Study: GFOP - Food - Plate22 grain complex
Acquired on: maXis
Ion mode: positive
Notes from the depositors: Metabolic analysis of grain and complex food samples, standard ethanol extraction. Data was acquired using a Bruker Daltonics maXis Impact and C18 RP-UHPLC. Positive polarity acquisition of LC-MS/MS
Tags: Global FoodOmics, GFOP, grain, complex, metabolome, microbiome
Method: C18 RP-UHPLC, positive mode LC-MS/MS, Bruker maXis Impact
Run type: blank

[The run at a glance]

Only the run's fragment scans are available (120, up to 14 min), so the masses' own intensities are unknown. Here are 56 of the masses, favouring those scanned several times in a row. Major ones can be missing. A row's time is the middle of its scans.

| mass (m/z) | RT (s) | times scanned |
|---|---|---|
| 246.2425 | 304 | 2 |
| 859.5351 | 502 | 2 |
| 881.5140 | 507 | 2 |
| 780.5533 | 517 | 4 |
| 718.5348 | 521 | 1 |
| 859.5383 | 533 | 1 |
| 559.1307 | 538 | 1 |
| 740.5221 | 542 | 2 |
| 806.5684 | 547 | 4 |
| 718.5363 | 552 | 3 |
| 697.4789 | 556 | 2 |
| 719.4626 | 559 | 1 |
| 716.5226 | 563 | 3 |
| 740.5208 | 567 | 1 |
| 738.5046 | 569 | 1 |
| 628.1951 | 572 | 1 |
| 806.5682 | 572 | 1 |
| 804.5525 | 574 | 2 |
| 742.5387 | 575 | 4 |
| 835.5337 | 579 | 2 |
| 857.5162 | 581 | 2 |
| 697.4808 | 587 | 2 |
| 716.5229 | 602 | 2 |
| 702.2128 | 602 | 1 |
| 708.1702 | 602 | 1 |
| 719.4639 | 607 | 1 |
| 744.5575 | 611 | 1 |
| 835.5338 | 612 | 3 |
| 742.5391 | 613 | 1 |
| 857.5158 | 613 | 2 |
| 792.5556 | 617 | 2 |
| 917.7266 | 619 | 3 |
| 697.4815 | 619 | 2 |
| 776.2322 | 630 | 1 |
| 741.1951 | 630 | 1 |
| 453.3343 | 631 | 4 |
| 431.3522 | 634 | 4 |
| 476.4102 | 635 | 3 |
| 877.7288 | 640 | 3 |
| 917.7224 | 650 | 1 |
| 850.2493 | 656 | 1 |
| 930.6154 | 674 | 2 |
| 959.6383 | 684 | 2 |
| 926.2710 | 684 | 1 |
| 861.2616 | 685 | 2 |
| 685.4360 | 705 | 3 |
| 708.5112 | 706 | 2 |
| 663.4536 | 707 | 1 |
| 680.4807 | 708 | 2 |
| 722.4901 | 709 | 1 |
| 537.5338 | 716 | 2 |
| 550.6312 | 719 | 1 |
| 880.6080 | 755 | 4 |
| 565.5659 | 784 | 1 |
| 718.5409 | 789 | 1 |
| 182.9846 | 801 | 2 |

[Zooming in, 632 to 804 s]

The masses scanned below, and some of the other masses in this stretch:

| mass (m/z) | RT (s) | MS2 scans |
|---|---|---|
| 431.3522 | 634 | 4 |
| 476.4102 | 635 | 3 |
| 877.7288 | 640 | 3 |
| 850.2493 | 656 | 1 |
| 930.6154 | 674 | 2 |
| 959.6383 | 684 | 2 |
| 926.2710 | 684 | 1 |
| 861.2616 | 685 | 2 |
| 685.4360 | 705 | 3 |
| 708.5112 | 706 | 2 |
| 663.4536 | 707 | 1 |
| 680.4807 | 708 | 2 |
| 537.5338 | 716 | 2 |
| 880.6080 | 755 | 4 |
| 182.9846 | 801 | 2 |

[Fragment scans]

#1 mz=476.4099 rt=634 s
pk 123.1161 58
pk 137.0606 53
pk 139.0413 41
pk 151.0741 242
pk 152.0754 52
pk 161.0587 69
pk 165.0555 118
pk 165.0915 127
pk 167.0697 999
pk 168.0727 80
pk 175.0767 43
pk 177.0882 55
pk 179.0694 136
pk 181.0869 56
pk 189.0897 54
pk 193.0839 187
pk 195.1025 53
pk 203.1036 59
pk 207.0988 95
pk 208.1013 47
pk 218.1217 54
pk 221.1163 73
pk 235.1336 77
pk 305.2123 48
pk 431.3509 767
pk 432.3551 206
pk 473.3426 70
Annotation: Candidate ion formulas, none certain: C30H54NO3+ 0.81. Top candidate: [M+H]+ of C30H53NO3. Assuming C30H54NO3+: assigned ions: 431.3509 C28H47O3+, 305.2123 C19H29O3+, 235.1336 C14H19O3+, 221.1163 C13H17O3+, 195.1025 C11H15O3+, 181.0869 C10H13O3+, 179.0694 C10H11O3+, 167.0697 C9H11O3+, 165.0915 C10H13O2+, 165.0555 C9H9O3+, 137.0606 C8H9O2+, 123.1161 C9H15+. Mass differences fit C2H7N to 431.3509.

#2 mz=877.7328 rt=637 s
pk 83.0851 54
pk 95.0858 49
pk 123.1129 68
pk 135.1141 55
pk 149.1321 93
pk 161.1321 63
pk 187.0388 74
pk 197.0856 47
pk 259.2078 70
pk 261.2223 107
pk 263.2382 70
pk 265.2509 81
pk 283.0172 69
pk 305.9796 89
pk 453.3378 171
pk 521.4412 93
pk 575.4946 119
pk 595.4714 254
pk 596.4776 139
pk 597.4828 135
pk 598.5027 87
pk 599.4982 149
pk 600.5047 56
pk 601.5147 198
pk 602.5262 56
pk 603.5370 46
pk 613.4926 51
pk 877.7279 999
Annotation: Ion formula C57H97O6+; adduct and structure open. A better scan would help confirm this.

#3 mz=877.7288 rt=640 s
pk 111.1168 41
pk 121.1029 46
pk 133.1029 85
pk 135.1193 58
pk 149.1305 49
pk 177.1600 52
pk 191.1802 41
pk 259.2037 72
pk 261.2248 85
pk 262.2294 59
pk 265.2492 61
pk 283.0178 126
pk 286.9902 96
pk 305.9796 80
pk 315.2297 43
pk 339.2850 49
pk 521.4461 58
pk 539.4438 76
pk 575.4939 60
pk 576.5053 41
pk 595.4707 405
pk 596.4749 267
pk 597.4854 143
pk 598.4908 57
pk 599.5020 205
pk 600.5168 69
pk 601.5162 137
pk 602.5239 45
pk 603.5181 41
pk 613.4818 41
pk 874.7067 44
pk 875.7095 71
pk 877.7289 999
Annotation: Ion C57H97O6+, likely [M+H]+ of C57H96O6; structure open.

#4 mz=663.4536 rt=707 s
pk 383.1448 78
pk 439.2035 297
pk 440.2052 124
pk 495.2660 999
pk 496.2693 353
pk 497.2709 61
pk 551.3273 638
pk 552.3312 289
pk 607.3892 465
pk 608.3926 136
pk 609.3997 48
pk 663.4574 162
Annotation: C42H63O4P, seen as [M+H]+. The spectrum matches Tris(2,4-di-tert-butylphenyl)phosphate, CC(C)(C)c1ccc(OP(=O)(Oc2ccc(C(C)(C)C)cc2C(C)(C)C)Oc2ccc(C(C)(C)C)cc2C(C)(C)C)c(C(C)(C)C)c1 (MSI level 2). Isomers are not excluded.
Peak formulas, by exact mass: m/z 439.2035 C26H32O4P+; m/z 495.2660 C30H40O4P+ (C12H24 lost); m/z 551.3273 C34H48O4P+ (C8H16 lost); m/z 607.3892 C38H56O4P+ (C4H8 lost); m/z 663.4574 C42H64O4P+ (precursor)

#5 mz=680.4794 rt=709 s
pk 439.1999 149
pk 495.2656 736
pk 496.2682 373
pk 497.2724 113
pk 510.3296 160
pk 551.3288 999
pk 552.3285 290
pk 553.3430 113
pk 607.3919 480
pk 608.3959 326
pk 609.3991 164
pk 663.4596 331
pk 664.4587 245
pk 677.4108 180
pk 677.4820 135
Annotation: Comes out with scan 4, and the two masses fit one molecule, C42H63O4P, as [M+H]+ there and [M+NH4]+ here. Likely Tris(2,4-di-tert-butylphenyl)phosphate, CC(C)(C)c1ccc(OP(=O)(Oc2ccc(C(C)(C)C)cc2C(C)(C)C)Oc2ccc(C(C)(C)C)cc2C(C)(C)C)c(C(C)(C)C)c1 (C42H63O4P, [M+NH4]+). (p = 0.80). Class: Organic phosphoric acids and derivatives.
Chance of each structure for C42H63O4P [M+NH4]+: Tris(2,4-di-tert-butylphenyl)phosphate, CC(C)(C)c1ccc(OP(=O)(Oc2ccc(C(C)(C)C)cc2C(C)(C)C)Oc2ccc(C(C)(C)C)cc2C(C)(C)C)c(C(C)(C)C)c1: 80%; none of these: 20%
Peak formulas, by exact mass: m/z 495.2656 C30H40O4P+ (C12H27N lost); m/z 551.3288 C34H48O4P+ (C8H19N lost); m/z 553.3430 C34H50O4P+ (C8H17N lost); m/z 607.3919 C38H56O4P+ (C4H11N lost); m/z 664.4587 C42H65O4P+•

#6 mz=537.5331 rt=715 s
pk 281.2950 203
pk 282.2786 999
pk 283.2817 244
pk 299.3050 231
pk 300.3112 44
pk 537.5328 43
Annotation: [M+H]+ of C34H68N2O2; a weak lead is N-[2-(hexadecanoylamino)ethyl]hexadecanamide, CCCCCCCCCCCCCCCC(=O)NCCNC(=O)CCCCCCCCCCCCCCC or something close to it. (p = 0.68).
Peak formulas, by exact mass: m/z 281.2950 C18H37N2+; m/z 282.2786 C18H36NO+; m/z 299.3050 C18H39N2O+; m/z 537.5328 C34H69N2O2+ (precursor)

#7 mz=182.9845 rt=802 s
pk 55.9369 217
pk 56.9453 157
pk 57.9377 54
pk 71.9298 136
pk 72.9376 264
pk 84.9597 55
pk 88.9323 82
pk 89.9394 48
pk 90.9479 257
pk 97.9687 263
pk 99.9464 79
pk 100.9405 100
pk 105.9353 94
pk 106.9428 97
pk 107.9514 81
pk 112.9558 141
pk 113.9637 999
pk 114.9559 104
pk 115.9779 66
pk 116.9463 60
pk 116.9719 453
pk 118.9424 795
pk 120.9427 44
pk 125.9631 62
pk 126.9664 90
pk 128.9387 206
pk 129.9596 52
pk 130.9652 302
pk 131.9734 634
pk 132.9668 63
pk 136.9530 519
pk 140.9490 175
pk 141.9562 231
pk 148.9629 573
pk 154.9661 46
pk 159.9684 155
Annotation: Likely inorganic or metal-containing ion. (p = 0.80)

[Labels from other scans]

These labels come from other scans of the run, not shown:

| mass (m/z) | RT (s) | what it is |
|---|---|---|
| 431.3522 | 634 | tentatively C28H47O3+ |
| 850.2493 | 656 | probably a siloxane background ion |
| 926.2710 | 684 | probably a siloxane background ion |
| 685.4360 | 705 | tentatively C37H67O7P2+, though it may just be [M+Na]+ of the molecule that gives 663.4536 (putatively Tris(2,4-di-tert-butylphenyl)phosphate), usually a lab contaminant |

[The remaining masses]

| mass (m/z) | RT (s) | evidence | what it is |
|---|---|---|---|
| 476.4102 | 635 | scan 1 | unlabelled |
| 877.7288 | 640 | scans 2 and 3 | probably C57H96O6 [M+H]+ |
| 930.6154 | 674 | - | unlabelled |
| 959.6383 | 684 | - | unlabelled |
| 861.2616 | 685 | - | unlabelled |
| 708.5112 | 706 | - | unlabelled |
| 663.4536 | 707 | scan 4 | putatively Tris(2,4-di-tert-butylphenyl)phosphate, C42H63O4P [M+H]+, usually a lab contaminant |
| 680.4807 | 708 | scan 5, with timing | probably [M+NH4]+ of the molecule that gives 663.4536 (putatively Tris(2,4-di-tert-butylphenyl)phosphate), usually a lab contaminant |
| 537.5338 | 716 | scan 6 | tentatively N-[2-(hexadecanoylamino)ethyl]hexadecanamide or an isomer, C34H68N2O2 [M+H]+, usually a lab contaminant |
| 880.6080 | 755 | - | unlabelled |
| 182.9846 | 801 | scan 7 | probably an inorganic or metal-containing ion |

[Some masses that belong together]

- At 707 s, 2 masses probably come from one molecule, putatively Tris(2,4-di-tert-butylphenyl)phosphate (C42H63O4P), usually a lab contaminant: 663.4536 [M+H]+ and 680.4807 [M+NH4]+.